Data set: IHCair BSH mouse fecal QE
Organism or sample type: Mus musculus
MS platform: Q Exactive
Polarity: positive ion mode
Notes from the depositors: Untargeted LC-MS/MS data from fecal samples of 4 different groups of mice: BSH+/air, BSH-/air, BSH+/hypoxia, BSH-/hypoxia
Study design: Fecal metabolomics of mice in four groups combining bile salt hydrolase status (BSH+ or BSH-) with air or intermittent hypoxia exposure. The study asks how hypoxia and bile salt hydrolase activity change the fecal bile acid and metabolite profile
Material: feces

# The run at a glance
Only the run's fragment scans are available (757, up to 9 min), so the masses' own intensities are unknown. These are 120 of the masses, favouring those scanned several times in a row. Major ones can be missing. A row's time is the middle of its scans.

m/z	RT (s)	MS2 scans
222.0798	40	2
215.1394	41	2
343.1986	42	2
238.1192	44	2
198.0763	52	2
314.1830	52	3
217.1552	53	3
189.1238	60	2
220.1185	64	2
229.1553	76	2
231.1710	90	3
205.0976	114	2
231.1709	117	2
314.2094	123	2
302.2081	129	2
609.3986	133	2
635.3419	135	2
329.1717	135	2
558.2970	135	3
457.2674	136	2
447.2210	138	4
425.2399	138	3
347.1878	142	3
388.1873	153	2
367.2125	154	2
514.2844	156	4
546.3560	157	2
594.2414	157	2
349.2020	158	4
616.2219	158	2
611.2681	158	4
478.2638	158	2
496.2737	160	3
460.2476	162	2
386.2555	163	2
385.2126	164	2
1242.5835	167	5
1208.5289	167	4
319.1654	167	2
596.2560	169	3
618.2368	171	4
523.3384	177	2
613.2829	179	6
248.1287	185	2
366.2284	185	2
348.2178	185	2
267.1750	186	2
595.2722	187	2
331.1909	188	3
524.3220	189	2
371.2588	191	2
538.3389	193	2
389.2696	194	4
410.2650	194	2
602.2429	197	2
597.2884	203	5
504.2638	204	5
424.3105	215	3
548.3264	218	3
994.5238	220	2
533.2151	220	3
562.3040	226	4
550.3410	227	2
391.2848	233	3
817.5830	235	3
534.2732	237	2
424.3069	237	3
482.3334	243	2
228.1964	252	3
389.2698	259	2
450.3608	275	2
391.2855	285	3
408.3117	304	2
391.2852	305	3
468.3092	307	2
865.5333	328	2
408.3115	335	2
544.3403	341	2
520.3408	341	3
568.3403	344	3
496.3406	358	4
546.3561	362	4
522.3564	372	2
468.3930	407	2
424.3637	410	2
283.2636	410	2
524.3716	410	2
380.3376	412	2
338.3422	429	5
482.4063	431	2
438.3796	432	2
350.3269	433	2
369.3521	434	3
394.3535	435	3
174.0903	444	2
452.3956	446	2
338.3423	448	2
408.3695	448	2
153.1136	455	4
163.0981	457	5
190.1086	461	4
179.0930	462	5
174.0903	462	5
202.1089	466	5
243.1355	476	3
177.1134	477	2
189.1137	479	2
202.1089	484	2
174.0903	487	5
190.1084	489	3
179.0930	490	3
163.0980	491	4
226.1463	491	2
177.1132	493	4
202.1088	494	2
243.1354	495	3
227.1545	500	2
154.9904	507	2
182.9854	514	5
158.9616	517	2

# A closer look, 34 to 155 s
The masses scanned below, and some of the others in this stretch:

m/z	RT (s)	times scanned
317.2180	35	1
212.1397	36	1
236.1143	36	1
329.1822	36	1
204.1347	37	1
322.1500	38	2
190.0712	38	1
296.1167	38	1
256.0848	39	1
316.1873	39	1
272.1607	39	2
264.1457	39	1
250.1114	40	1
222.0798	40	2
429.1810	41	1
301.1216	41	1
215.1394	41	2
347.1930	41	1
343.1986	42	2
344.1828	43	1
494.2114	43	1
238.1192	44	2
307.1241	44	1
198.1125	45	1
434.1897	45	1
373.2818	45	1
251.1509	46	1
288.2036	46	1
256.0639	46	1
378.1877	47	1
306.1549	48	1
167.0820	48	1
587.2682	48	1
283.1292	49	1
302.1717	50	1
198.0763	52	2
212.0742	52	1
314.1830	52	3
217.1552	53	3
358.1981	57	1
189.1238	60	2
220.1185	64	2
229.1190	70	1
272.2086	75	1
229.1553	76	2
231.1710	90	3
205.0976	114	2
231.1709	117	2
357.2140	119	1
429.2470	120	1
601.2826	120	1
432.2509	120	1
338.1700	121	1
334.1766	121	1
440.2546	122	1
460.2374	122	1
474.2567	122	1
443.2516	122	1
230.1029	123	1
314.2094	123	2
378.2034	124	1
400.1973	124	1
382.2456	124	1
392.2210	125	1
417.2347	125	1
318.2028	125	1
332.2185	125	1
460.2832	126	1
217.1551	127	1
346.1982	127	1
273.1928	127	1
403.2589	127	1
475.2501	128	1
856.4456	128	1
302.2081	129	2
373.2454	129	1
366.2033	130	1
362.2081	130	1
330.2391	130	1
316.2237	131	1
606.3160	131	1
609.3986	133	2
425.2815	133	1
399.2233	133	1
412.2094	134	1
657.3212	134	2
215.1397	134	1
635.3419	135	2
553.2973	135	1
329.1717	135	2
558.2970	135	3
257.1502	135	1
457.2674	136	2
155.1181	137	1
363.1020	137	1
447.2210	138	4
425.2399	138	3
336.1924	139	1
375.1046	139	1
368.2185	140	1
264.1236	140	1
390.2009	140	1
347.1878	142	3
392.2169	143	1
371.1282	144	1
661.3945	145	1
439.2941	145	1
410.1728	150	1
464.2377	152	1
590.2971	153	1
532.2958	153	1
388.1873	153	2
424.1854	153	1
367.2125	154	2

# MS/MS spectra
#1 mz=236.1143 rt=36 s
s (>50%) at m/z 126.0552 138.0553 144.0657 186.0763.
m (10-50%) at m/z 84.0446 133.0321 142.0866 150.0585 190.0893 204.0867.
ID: Likely Methyl 2-acetamido-2-deoxy-glucopyranoside, COC1OC(CO)C(O)C(O)C1NC(C)=O or a close isomer (C9H17NO6, [M+H]+). (p = 0.77). Likely class: Organooxygen compounds.
Peak formulas, by exact mass:
204.0867 = C8H14NO5+
186.0763 = C8H12NO4+
144.0657 = C6H10NO3+
142.0866 = C7H12NO2+
138.0553 = C7H8NO2+
126.0552 = C6H8NO2+
84.0446 = C4H6NO+
Possible structures for C9H17NO6 [M+H]+ (probability):
Methyl 2-acetamido-2-deoxy-glucopyranoside, COC1OC(CO)C(O)C(O)C1NC(C)=O 0.27
COC1OC(CO)C(O)C(NC(C)=O)C1O 0.04
COC1OC(C(O)CO)C(O)C1NC(C)=O 0.03
none of these 0.66

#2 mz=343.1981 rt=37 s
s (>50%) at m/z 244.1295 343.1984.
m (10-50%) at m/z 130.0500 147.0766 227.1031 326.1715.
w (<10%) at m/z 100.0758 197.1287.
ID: Tentatively Val-Pro-Gln, CC(C)C(N)C(=O)N1CCCC1C(=O)NC(CCC(N)=O)C(=O)O or a related isomer (C15H26N4O5, [M+H]+). (p = 0.56).
Peak formulas, by exact mass:
343.1984 = precursor
326.1715 = C15H24N3O5+
244.1295 = C10H18N3O4+
227.1031 = C10H15N2O4+
197.1287 = C10H17N2O2+
147.0766 = C5H11N2O3+
130.0500 = C5H8NO3+
100.0758 = C5H10NO+

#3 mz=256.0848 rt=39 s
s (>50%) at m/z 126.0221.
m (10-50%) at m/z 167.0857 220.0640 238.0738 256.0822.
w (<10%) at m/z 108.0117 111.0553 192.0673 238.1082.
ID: Likely CC(C)(CO)C(O)C(=O)NCCS(=O)(=O)O (C8H17NO6S, [M+H]+). (p = 0.73). Likely class: Fatty Acyls.
Peak formulas, by exact mass:
238.0738 = C8H16NO5S+
220.0640 = C8H14NO4S+
126.0221 = C2H8NO3S+
108.0117 = C2H6NO2S+
Possible structures for C8H17NO6S [M+H]+ (probability):
CC(C)(CO)C(O)C(=O)NCCS(=O)(=O)O 0.73
none of these 0.27

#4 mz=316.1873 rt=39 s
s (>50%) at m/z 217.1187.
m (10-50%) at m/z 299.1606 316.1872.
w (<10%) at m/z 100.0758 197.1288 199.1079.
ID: Tentatively Val-Pro-Thr, CC(C)C(N)C(=O)N1CCCC1C(=O)NC(C(=O)O)C(C)O or a related isomer (C14H25N3O5, [M+H]+). (p = 0.50). Likely class: Carboxylic acids and derivatives.
Peak formulas, by exact mass:
316.1872 = precursor
299.1606 = C14H23N2O5+
217.1187 = C9H17N2O4+
199.1079 = C9H15N2O3+
197.1288 = C10H17N2O2+
100.0758 = C5H10NO+

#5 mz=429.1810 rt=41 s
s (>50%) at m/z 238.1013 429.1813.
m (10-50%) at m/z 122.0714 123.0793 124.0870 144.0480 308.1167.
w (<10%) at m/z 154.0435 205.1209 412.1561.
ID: Formula candidates: C18H29N4O6S+, score 0.74. The first would be C18H28N4O6S as [M+H]+. If C18H29N4O6S+: fragment formulas: 412.1561 C18H26N3O6S+, 308.1167 C12H22NO6S+, 238.1013 C11H16N3OS+, 154.0435 C6H8N3S+, 144.0480 C6H10NOS+, 124.0870 C6H10N3+, 122.0714 C6H8N3+.

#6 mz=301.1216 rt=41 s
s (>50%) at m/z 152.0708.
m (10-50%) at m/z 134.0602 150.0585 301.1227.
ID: Tentatively CSCCC(NCc1c(CO)cnc(C)c1O)C(=O)O (C13H20N2O4S, [M+H]+). (p = 0.70).
Peak formulas, by exact mass:
301.1227 = precursor
152.0708 = C8H10NO2+
150.0585 = C5H12NO2S+
134.0602 = C8H8NO+
Possible structures for C13H20N2O4S [M+H]+ (probability):
CSCCC(NCc1c(CO)cnc(C)c1O)C(=O)O 0.70
none of these 0.30

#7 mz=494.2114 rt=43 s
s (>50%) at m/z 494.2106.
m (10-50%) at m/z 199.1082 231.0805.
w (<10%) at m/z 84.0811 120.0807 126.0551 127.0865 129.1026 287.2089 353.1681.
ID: Tentative composition C27H32N3O4S+. (p = 0.52).
Peak formulas, by exact mass:
494.2106 = precursor
353.1681 = C21H25N2OS+
199.1082 = C9H15N2O3+
129.1026 = C6H13N2O+
127.0865 = C6H11N2O+
126.0551 = C6H8NO2+
120.0807 = C8H10N+
84.0811 = C5H10N+
Possible structures for C27H31N3O4S [M+H]+ (probability):
Cc1ccc(C(NC(=O)C2(c3ccc(N4CCS(=O)(=O)CC4)cn3)CC2)c2ccc(C)o2)c(C)c1 0.12
none of these 0.88

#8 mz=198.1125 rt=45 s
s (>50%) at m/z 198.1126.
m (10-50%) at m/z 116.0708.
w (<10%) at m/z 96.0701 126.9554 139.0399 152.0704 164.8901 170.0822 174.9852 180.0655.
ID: Tentative composition C10H16NO3+. (p = 0.70).
Peak formulas, by exact mass:
198.1126 = precursor
170.0822 = C8H12NO3+
152.0704 = C8H10NO2+
139.0399 = C7H7O3+
116.0708 = C5H10NO2+

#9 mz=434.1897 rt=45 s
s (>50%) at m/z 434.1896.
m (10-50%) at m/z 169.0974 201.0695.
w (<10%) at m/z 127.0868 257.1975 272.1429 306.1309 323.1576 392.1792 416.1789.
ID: Ion C17H32N5O4S2+, likely [M+H]+ of C17H31N5O4S2; structure open. (p = 0.86). Likely class: Carboxylic acids and derivatives.
Peak formulas, by exact mass:
434.1896 = precursor
416.1789 = C17H30N5O3S2+
392.1792 = C15H30N5O3S2+
323.1576 = C12H27N4O2S2+
306.1309 = C12H24N3O2S2+
272.1429 = C12H22N3O2S+
257.1975 = C12H25N4O2+
169.0974 = C8H13N2O2+
127.0868 = C6H11N2O+

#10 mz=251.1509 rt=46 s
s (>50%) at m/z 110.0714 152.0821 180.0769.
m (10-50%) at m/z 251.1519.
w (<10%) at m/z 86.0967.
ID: Ion C12H19N4O2+, likely [M+H]+ of C12H18N4O2; structure open. (p = 0.71).
Peak formulas, by exact mass:
251.1519 = precursor
180.0769 = C8H10N3O2+
152.0821 = C7H10N3O+
110.0714 = C5H8N3+
86.0967 = C5H12N+
Possible structures (probability):
CC(=O)NC(Cc1cnc[nH]1)C(=O)N1CCCC1 as [M+H]+ (in silico) 0.14
CC(C)C(N)CC(=O)NC(Cc1cnc[nH]1)C(=O)O as [M+H-H2O]+ 0.04
2-(3-aminohexanoylamino)-3-(1H-imidazol-5-yl)propanoic acid, CCCC(N)CC(=O)NC(Cc1cnc[nH]1)C(=O)O as [M+H-H2O]+ 0.04
none of these 0.78

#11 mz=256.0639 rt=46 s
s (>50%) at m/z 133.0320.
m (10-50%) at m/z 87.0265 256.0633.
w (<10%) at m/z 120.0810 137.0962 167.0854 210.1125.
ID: Formula candidates: C11H14NO4S+, score 0.66. The first would be C11H13NO4S as [M+H]+. If C11H14NO4S+: peaks explained: 137.0962 C9H13O+, 133.0320 C5H9O2S+, 120.0810 C8H10N+, 87.0265 C4H7S+.

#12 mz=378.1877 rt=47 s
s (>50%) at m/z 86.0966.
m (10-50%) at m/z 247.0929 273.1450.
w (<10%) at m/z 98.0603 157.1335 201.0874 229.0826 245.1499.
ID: Ion C15H28N3O8+, likely [M+H]+ of C15H27N3O8; structure open. (p = 0.87).
Peak formulas, by exact mass:
273.1450 = C12H21N2O5+
247.0929 = C9H15N2O6+
245.1499 = C11H21N2O4+
229.0826 = C9H13N2O5+
201.0874 = C8H13N2O4+
157.1335 = C8H17N2O+
98.0603 = C5H8NO+
86.0966 = C5H12N+

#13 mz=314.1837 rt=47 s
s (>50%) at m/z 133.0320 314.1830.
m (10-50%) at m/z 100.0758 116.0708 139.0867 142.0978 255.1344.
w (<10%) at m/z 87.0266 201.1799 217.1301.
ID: Ion C13H24N5O4+, likely [M+H]+ of C13H23N5O4; structure open. (p = 0.99). Likely class: Carboxylic acids and derivatives.
Peak formulas, by exact mass:
314.1830 = precursor
255.1344 = C12H19N2O4+
217.1301 = C8H17N4O3+
142.0978 = C6H12N3O+
139.0867 = C7H11N2O+
116.0708 = C5H10NO2+
100.0758 = C5H10NO+
Possible structures for C13H23N5O4 [M+H]+ (probability):
NC(N)=NCCCCC(=O)NCC(=O)N1CCCC1C(=O)O (in silico) 0.20
none of these 0.80

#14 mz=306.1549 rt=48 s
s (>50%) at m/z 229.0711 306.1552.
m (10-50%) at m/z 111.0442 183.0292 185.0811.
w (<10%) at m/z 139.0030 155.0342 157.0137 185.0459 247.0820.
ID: Tentative composition C13H24NO7+. (p = 0.81).
Peak formulas, by exact mass:
306.1552 = precursor
247.0820 = C10H15O7+
229.0711 = C10H13O6+
185.0811 = C9H13O4+
157.0137 = C6H5O5+
155.0342 = C7H7O4+
111.0442 = C6H7O2+

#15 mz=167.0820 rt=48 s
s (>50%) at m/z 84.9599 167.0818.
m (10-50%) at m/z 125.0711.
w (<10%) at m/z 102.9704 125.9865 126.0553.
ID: Tentative composition C8H11N2O2+. A better scan would help confirm this. Much of the strong signal is not assigned to this ion.

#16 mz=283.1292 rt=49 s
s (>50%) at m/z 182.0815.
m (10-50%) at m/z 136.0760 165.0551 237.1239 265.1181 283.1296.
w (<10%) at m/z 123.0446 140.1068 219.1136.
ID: Tentatively Thr-Tyr, CC(O)C(N)C(=O)NC(Cc1ccc(O)cc1)C(=O)O or a related isomer (C13H18N2O5, [M+H]+). (p = 0.67). Likely class: Carboxylic acids and derivatives.
Peak formulas, by exact mass:
283.1296 = precursor
265.1181 = C13H17N2O4+
237.1239 = C12H17N2O3+
219.1136 = C12H15N2O2+
182.0815 = C9H12NO3+
165.0551 = C9H9O3+
140.1068 = C8H14NO+
136.0760 = C8H10NO+
123.0446 = C7H7O2+

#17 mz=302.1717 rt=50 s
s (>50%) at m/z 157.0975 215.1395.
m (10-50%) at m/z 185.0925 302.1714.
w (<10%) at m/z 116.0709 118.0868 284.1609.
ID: Tentatively Ser-Pro-Val, CC(C)C(NC(=O)C1CCCN1C(=O)C(N)CO)C(=O)O or a related isomer (C13H23N3O5, [M+H]+). (p = 0.70). Likely class: Carboxylic acids and derivatives.
Peak formulas, by exact mass:
302.1714 = precursor
284.1609 = C13H22N3O4+
215.1395 = C10H19N2O3+
185.0925 = C8H13N2O3+
157.0975 = C7H13N2O2+
118.0868 = C5H12NO2+
116.0709 = C5H10NO2+

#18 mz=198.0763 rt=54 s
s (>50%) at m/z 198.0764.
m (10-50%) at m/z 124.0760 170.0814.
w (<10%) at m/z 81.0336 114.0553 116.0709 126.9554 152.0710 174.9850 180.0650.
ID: Likely Succinyl-L-proline, O=C(O)CCC(=O)N1CCCC1C(=O)O (C9H13NO5, [M+H-H2O]+). (p = 0.81).
Peak formulas, by exact mass:
198.0764 = precursor
180.0650 = C9H10NO3+
170.0814 = C8H12NO3+
152.0710 = C8H10NO2+
124.0760 = C7H10NO+
116.0709 = C5H10NO2+ (piece *N1CCCC1C(=O)O)
114.0553 = C5H8NO2+ (piece *N1CCCC1C(=O)O)
81.0336 = C5H5O+
Possible structures for C9H13NO5 [M+H-H2O]+ (probability):
Succinyl-L-proline, O=C(O)CCC(=O)N1CCCC1C(=O)O 0.81
none of these 0.19

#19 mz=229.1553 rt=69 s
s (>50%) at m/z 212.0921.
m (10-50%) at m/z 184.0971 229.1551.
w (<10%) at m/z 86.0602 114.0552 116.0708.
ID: Ion C11H21N2O3+, likely [M+H]+ of C11H20N2O3; structure open. Much of the strong signal is not assigned to this ion.

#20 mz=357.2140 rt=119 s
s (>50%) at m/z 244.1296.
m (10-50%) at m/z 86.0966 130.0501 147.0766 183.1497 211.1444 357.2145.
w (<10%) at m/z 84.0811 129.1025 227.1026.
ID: Tentatively Ile-Pro-Gln, CCC(C)C(N)C(=O)N1CCCC1C(=O)NC(CCC(N)=O)C(=O)O or a related isomer (C16H28N4O5, [M+H]+). (p = 0.51).
Peak formulas, by exact mass:
357.2145 = precursor
244.1296 = C10H18N3O4+
227.1026 = C10H15N2O4+
211.1444 = C11H19N2O2+
183.1497 = C10H19N2O+
147.0766 = C5H11N2O3+
130.0501 = C5H8NO3+
129.1025 = C6H13N2O+
86.0966 = C5H12N+
84.0811 = C5H10N+
Possible structures for C16H28N4O5 [M+H]+ (probability):
Ile-Pro-Gln, CCC(C)C(N)C(=O)N1CCCC1C(=O)NC(CCC(N)=O)C(=O)O 0.12
Leu-Pro-Gln, CC(C)CC(N)C(=O)N1CCCC1C(=O)NC(CCC(N)=O)C(=O)O 0.12
none of these 0.76

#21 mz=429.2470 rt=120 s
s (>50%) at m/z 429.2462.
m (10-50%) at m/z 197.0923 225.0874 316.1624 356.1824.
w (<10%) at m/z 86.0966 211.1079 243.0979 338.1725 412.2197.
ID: Precursor loses NH3 to 412.2197. Low-mass fragments fit 86.0966 C5H12N+. Commonly read as 86.0966 (leucine or isoleucine immonium), though other structures fit.

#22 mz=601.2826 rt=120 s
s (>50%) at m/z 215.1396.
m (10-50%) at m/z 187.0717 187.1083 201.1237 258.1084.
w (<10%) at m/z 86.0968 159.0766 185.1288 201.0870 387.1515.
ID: Formula candidates: C24H45N2O15+, score 0.43. Low-mass fragments fit 159.0766 C6H11N2O3+, 86.0968 C5H12N+.

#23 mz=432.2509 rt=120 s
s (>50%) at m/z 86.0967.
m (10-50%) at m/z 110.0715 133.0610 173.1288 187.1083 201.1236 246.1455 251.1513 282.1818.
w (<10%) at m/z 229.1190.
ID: Formula candidates: C23H34N3O5+, score 0.12. Low-mass fragments fit 173.1288 C8H17N2O2+, 110.0715 C5H8N3+, 86.0967 C5H12N+. Commonly read as 110.0715 (histidine immonium), 86.0967 (leucine or isoleucine immonium), though other structures fit.

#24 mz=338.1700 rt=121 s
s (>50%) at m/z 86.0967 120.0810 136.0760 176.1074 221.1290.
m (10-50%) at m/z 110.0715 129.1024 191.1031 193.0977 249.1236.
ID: Low-mass fragments fit 136.0760 C8H10NO+, 129.1024 C6H13N2O+, 120.0810 C8H10N+, 110.0715 C5H8N3+, 86.0967 C5H12N+. Commonly read as 136.0760 (tyrosine immonium), 120.0810 (phenylalanine immonium), 110.0715 (histidine immonium), though other structures fit.

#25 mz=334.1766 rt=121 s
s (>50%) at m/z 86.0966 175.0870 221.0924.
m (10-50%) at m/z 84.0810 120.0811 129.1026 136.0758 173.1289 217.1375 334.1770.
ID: Ion C17H24N3O4+, likely [M+H]+ of C17H23N3O4; structure open. (p = 0.80). Likely class: Carboxylic acids and derivatives. A better scan would help confirm this.
Peak formulas, by exact mass:
334.1770 = precursor
221.0924 = C11H13N2O3+
175.0870 = C10H11N2O+
173.1289 = C8H17N2O2+
136.0758 = C8H10NO+
129.1026 = C6H13N2O+
120.0811 = C8H10N+
86.0966 = C5H12N+
84.0810 = C5H10N+

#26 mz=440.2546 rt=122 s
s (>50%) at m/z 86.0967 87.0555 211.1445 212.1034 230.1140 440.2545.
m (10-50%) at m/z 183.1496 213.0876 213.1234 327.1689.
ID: Low-mass fragments fit 87.0555 C3H7N2O+, 86.0967 C5H12N+. Commonly read as 86.0967 (leucine or isoleucine immonium), though other structures fit.

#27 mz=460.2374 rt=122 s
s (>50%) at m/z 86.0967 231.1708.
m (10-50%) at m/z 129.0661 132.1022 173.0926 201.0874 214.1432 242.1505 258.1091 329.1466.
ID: Low-mass fragments fit 173.0926 C7H13N2O3+, 132.1022 C6H14NO2+, 129.0661 C5H9N2O2+, 86.0967 C5H12N+. Commonly read as 86.0967 (leucine or isoleucine immonium), though other structures fit.

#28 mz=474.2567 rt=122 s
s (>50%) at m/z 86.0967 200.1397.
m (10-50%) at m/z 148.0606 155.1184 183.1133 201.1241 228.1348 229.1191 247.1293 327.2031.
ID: Tentative composition C20H36N5O8+. A better scan would help confirm this. (p = 0.70).
Peak formulas, by exact mass:
247.1293 = C10H19N2O5+
229.1191 = C10H17N2O4+
228.1348 = C10H18N3O3+
201.1241 = C9H17N2O3+
200.1397 = C9H18N3O2+
183.1133 = C9H15N2O2+
155.1184 = C8H15N2O+
148.0606 = C5H10NO4+
86.0967 = C5H12N+

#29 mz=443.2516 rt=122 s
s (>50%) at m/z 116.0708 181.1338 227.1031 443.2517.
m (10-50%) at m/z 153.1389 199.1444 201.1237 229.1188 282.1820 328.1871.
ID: Ion C20H35N4O7+, likely [M+H]+ of C20H34N4O7; structure open. (p = 0.82). Likely class: Carboxylic acids and derivatives.
Peak formulas, by exact mass:
443.2517 = precursor
328.1871 = C15H26N3O5+
282.1820 = C14H24N3O3+
229.1188 = C10H17N2O4+
227.1031 = C10H15N2O4+
201.1237 = C9H17N2O3+
199.1444 = C10H19N2O2+
181.1338 = C10H17N2O+
153.1389 = C9H17N2+
116.0708 = C5H10NO2+

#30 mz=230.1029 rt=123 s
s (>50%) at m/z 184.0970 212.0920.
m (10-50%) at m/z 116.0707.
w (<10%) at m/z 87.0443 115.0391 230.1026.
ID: Likely 1-(4-carboxybutanoyl)pyrrolidine-2-carboxylic acid, O=C(O)CCCC(=O)N1CCCC1C(=O)O (C10H15NO5, [M+H]+). (p = 0.72). Likely class: Carboxylic acids and derivatives.
Peak formulas, by exact mass:
230.1026 = precursor
212.0920 = C10H14NO4+
184.0970 = C9H14NO3+
116.0707 = C5H10NO2+ (piece *N1CCCC1C(=O)O)
115.0391 = C5H7O3+ (piece *C(=O)CCCC(=O)O)
87.0443 = C4H7O2+ (piece *CCCC(=O)O)
Possible structures for C10H15NO5 [M+H]+ (probability):
1-(4-carboxybutanoyl)pyrrolidine-2-carboxylic acid, O=C(O)CCCC(=O)N1CCCC1C(=O)O 0.72
1-[(3R)-3-carboxybutanoyl]pyrrolidine-2-carboxylic acid, CC(CC(=O)N1CCCC1C(=O)O)C(=O)O 0.03
none of these 0.25

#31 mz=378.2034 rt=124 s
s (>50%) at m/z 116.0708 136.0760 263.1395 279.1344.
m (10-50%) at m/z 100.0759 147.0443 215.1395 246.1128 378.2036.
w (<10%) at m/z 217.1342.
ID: Tentatively Val-Tyr-Pro, CC(C)C(N)C(=O)NC(Cc1ccc(O)cc1)C(=O)N1CCCC1C(=O)O or a related isomer (C19H27N3O5, [M+H]+). (p = 0.52). Likely class: Carboxylic acids and derivatives.
Peak formulas, by exact mass:
378.2036 = precursor
279.1344 = C14H19N2O4+
263.1395 = C14H19N2O3+
246.1128 = C14H16NO3+
217.1342 = C13H17N2O+
215.1395 = C10H19N2O3+
147.0443 = C9H7O2+
136.0760 = C8H10NO+
116.0708 = C5H10NO2+
100.0759 = C5H10NO+
Possible structures for C19H27N3O5 [M+H]+ (probability):
Val-Tyr-Pro, CC(C)C(N)C(=O)NC(Cc1ccc(O)cc1)C(=O)N1CCCC1C(=O)O 0.13
NCCCCC(=O)NC(Cc1ccc(O)cc1)C(=O)N1CCCC1C(=O)O (in silico) 0.11
Tyr-Val-Pro, CC(C)C(NC(=O)C(N)Cc1ccc(O)cc1)C(=O)N1CCCC1C(=O)O 0.07
none of these 0.69

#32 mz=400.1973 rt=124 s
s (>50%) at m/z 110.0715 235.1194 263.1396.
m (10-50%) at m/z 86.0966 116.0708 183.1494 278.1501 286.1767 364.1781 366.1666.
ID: Low-mass fragments fit 116.0708 C5H10NO2+, 110.0715 C5H8N3+, 86.0966 C5H12N+. Commonly read as 110.0715 (histidine immonium), though other structures fit.

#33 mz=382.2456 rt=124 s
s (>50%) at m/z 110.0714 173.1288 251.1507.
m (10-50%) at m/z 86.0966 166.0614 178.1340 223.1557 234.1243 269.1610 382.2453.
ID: Ion C18H32N5O4+, likely [M+H]+ of C18H31N5O4; structure open. (p = 0.90). Likely class: Polypeptides.
Peak formulas, by exact mass:
382.2453 = precursor
269.1610 = C12H21N4O3+
251.1507 = C12H19N4O2+
234.1243 = C12H16N3O2+
223.1557 = C11H19N4O+
178.1340 = C10H16N3+
173.1288 = C8H17N2O2+
166.0614 = C7H8N3O2+
110.0714 = C5H8N3+
86.0966 = C5H12N+
Possible structures for C18H31N5O4 [M+H]+ (probability):
CC(C)CC(NC(=O)C(CC(C)C)NC(=O)C(N)Cc1cnc[nH]1)C(=O)O 0.16
CCC(C)C(NC(=O)C(CC(C)C)NC(=O)C(N)Cc1cnc[nH]1)C(=O)O 0.08
CCC(C)C(NC(=O)C(NC(=O)C(N)Cc1cnc[nH]1)C(C)CC)C(=O)O 0.08
CCC(C)C(NC(=O)C(N)Cc1cnc[nH]1)C(=O)NC(CC(C)C)C(=O)O 0.06
none of these 0.62

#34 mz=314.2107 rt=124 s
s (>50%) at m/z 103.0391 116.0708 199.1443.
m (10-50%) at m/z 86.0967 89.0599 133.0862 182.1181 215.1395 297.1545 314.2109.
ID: Low-mass fragments fit 116.0708 C5H10NO2+, 103.0391 C4H7O3+, 89.0599 C4H9O2+, 86.0967 C5H12N+. Commonly read as 89.0599 (polyethylene glycol unit), 86.0967 (leucine or isoleucine immonium), though other structures fit.

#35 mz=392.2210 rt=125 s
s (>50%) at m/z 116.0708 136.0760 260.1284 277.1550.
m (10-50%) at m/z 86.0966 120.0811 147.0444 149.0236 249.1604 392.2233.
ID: Tentatively Leu-Tyr-Pro, CC(C)CC(N)C(=O)NC(Cc1ccc(O)cc1)C(=O)N1CCCC1C(=O)O or a related isomer (C20H29N3O5, [M+H]+). (p = 0.51). Likely class: Carboxylic acids and derivatives.
Peak formulas, by exact mass:
392.2233 = precursor
277.1550 = C15H21N2O3+
260.1284 = C15H18NO3+
249.1604 = C14H21N2O2+
149.0236 = C8H5O3+
147.0444 = C9H7O2+
136.0760 = C8H10NO+
120.0811 = C8H10N+
116.0708 = C5H10NO2+
86.0966 = C5H12N+
Possible structures for C20H29N3O5 [M+H]+ (probability):
Leu-Tyr-Pro, CC(C)CC(N)C(=O)NC(Cc1ccc(O)cc1)C(=O)N1CCCC1C(=O)O 0.08
Ile-Tyr-Pro, CCC(C)C(N)C(=O)NC(Cc1ccc(O)cc1)C(=O)N1CCCC1C(=O)O 0.05
Tyr-Ile-Pro, CCC(C)C(NC(=O)C(N)Cc1ccc(O)cc1)C(=O)N1CCCC1C(=O)O 0.04
Tyr-Leu-Pro, CC(C)CC(NC(=O)C(N)Cc1ccc(O)cc1)C(=O)N1CCCC1C(=O)O 0.04
NCCCCCC(=O)NC(Cc1ccc(O)cc1)C(=O)N1CCCC1C(=O)O (in silico) 0.03
none of these 0.76

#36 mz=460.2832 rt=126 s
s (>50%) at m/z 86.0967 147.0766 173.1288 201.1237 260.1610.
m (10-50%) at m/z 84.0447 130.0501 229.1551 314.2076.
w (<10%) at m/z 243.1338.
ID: Low-mass fragments fit 173.1288 C8H17N2O2+, 147.0766 C5H11N2O3+, 130.0501 C5H8NO3+, 86.0967 C5H12N+, 84.0447 C4H6NO+. Commonly read as 86.0967 (leucine or isoleucine immonium), though other structures fit.

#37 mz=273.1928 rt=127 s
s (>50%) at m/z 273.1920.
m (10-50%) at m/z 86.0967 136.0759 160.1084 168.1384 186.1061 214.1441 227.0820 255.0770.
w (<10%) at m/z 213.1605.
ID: Ion C12H25N4O3+, likely [M+H]+ of C12H24N4O3; structure open. (p = 0.96). Likely class: Carboxylic acids and derivatives.
Peak formulas, by exact mass:
273.1920 = precursor
214.1441 = C11H20NO3+
213.1605 = C11H21N2O2+
168.1384 = C10H18NO+
160.1084 = C6H14N3O2+
136.0759 = C8H10NO+
86.0967 = C5H12N+
Possible structures for C12H24N4O3 [M+H]+ (probability):
CCC(C)C(NC(=O)CCCCNC(=N)N)C(=O)O (in silico) 0.11
CC(C)CC(NC(=O)CCCCNC(=N)N)C(=O)O (in silico) 0.08
none of these 0.81

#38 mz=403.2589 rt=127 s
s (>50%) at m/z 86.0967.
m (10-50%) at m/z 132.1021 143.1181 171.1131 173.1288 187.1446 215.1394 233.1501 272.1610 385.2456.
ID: Formula candidates: C23H35N2O4+, score 0.74. The first would be C23H34N2O4 as [M+H]+. If C23H35N2O4+: fragment formulas: 233.1501 C10H21N2O4+, 215.1394 C10H19N2O3+, 187.1446 C9H19N2O2+, 173.1288 C8H17N2O2+, 171.1131 C8H15N2O2+, 143.1181 C7H15N2O+, 132.1021 C6H14NO2+, 86.0967 C5H12N+.

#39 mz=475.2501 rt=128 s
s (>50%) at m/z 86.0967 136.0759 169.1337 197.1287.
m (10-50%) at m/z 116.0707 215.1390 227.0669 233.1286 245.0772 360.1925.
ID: Low-mass fragments fit 169.1337 C9H17N2O+, 136.0759 C8H10NO+, 116.0707 C5H10NO2+, 86.0967 C5H12N+. Commonly read as 136.0759 (tyrosine immonium), 86.0967 (leucine or isoleucine immonium), though other structures fit.

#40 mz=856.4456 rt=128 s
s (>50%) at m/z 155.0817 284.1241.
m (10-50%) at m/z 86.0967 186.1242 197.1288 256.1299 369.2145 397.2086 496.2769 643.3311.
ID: Ion C37H62N9O14+, likely [M+H]+ of C37H61N9O14; structure open. A better scan would help confirm this. (p = 0.72).
Peak formulas, by exact mass:
284.1241 = C12H18N3O5+
197.1288 = C10H17N2O2+
186.1242 = C8H16N3O2+
155.0817 = C7H11N2O2+
86.0967 = C5H12N+

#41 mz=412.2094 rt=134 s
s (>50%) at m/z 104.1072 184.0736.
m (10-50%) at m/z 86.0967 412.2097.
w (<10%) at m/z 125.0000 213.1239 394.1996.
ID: A weak lead: LPC 9:1;O, C17H34NO8P, [M+H]+. (p = 0.75).
Peak formulas, by exact mass:
412.2097 = precursor
394.1996 = C17H33NO7P+
184.0736 = C5H15NO4P+
125.0000 = C2H6O4P+
104.1072 = C5H14NO+
86.0967 = C5H12N+

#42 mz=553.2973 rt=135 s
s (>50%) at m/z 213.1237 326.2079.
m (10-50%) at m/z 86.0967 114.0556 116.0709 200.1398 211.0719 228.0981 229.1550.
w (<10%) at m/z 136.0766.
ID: Low-mass fragments fit 136.0766 C8H10NO+, 116.0709 C5H10NO2+, 114.0556 C5H8NO2+, 86.0967 C5H12N+. Commonly read as 86.0967 (leucine or isoleucine immonium), though other structures fit.

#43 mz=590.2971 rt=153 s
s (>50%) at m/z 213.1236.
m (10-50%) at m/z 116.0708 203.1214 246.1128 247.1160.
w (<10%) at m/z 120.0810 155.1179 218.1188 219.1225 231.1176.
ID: Low-mass fragments fit 155.1179 C8H15N2O+, 120.0810 C8H10N+, 116.0708 C5H10NO2+.

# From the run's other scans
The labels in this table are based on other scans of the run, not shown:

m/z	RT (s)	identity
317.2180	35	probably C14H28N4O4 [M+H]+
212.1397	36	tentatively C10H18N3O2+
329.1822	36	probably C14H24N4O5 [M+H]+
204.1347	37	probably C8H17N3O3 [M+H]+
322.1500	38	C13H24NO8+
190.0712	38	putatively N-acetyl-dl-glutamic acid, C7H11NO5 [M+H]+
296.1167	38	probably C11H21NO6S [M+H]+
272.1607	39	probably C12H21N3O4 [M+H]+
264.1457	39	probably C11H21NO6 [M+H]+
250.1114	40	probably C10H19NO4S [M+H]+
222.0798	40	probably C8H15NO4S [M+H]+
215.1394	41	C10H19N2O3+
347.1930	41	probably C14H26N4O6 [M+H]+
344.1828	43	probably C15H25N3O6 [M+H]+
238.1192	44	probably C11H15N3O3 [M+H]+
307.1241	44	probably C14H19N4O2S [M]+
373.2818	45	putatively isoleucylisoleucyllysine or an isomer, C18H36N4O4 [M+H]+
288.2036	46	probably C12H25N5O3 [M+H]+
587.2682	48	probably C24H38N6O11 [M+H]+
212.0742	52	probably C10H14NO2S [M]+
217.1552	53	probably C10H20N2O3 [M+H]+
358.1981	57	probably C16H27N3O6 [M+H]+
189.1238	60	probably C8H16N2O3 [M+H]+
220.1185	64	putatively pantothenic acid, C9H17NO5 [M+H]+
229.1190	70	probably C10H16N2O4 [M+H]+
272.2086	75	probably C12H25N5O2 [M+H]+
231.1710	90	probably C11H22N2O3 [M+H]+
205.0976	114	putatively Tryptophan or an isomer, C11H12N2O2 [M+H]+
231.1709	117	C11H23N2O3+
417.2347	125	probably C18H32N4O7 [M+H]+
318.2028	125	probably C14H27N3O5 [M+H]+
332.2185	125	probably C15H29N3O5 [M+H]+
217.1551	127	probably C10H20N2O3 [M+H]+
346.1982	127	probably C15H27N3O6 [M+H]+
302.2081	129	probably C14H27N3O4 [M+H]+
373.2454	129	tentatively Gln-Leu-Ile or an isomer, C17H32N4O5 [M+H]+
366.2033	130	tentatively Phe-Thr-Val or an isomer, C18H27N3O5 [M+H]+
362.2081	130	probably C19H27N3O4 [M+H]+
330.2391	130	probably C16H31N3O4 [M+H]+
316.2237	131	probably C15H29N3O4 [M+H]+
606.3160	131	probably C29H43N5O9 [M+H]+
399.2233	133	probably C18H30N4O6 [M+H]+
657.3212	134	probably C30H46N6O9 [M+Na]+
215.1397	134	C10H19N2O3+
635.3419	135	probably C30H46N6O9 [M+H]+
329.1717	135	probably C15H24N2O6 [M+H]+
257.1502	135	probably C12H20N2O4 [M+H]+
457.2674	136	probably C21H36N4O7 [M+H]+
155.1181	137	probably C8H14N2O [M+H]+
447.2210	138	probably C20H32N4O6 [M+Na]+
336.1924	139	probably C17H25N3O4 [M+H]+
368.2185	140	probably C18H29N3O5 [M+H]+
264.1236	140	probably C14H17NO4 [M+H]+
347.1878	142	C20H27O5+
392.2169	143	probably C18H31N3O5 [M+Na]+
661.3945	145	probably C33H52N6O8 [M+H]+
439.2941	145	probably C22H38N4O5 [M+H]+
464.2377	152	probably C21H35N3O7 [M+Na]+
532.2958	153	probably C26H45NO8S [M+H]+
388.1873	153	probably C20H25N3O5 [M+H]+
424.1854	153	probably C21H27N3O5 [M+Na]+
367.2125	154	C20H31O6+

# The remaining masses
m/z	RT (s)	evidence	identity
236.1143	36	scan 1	likely Methyl 2-acetamido-2-deoxy-glucopyranoside or an isomer, C9H17NO6 [M+H]+
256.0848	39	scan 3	likely CC(C)(CO)C(O)C(=O)NCCS(=O)(=O)O, C8H17NO6S [M+H]+
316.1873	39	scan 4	tentatively Val-Pro-Thr or an isomer, C14H25N3O5 [M+H]+
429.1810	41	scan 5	unassigned
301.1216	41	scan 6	tentatively CSCCC(NCc1c(CO)cnc(C)c1O)C(=O)O, C13H20N2O4S [M+H]+
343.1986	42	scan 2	tentatively Val-Pro-Gln or an isomer, C15H26N4O5 [M+H]+
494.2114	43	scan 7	tentatively C27H32N3O4S+
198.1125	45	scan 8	tentatively C10H16NO3+
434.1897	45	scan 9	probably C17H31N5O4S2 [M+H]+
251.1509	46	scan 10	probably C12H18N4O2 [M+H]+
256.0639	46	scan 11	unassigned
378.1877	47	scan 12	probably C15H27N3O8 [M+H]+
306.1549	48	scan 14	tentatively C13H24NO7+
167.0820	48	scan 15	tentatively C8H11N2O2+ (the spectrum may be mixed)
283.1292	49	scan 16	tentatively Thr-Tyr or an isomer, C13H18N2O5 [M+H]+
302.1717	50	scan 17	tentatively Ser-Pro-Val or an isomer, C13H23N3O5 [M+H]+
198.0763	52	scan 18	likely Succinyl-L-proline, C9H13NO5 [M+H-H2O]+
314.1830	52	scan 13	probably C13H23N5O4 [M+H]+
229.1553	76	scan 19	probably C11H20N2O3 [M+H]+ (the spectrum may be mixed)
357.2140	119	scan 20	tentatively Ile-Pro-Gln or an isomer, C16H28N4O5 [M+H]+
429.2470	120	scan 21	unassigned
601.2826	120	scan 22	unassigned
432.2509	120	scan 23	unassigned
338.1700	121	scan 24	unassigned
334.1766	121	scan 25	probably C17H23N3O4 [M+H]+
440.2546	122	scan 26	unassigned
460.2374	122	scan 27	unassigned
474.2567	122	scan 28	tentatively C20H36N5O8+
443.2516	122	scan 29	probably C20H34N4O7 [M+H]+
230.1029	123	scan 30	likely 1-(4-carboxybutanoyl)pyrrolidine-2-carboxylic acid, C10H15NO5 [M+H]+
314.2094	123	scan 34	unassigned
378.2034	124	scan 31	tentatively Val-Tyr-Pro or an isomer, C19H27N3O5 [M+H]+
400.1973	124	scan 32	unassigned
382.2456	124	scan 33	probably C18H31N5O4 [M+H]+
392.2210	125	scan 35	tentatively Leu-Tyr-Pro or an isomer, C20H29N3O5 [M+H]+
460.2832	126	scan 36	unassigned
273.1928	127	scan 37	probably C12H24N4O3 [M+H]+
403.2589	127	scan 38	unassigned
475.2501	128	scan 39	unassigned
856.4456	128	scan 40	probably C37H61N9O14 [M+H]+
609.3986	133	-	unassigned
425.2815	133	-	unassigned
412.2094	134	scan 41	tentatively LPC 9:1;O, C17H34NO8P [M+H]+
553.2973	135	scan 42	unassigned
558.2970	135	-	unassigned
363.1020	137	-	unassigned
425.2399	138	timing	probably [M+H]+ of the molecule that gives 447.2210 (C20H32N4O6)
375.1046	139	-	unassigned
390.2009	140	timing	probably [M+Na]+ of the molecule that gives 368.2185 (C18H29N3O5)
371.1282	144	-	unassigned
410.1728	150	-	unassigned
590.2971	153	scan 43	unassigned

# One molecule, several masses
- At 138 s, 2 masses probably come from one molecule, C20H32N4O6: 447.2210 [M+Na]+ and 425.2399 [M+H]+.
- At 140 s, 2 masses probably come from one molecule, C18H29N3O5: 368.2185 [M+H]+ and 390.2009 [M+Na]+.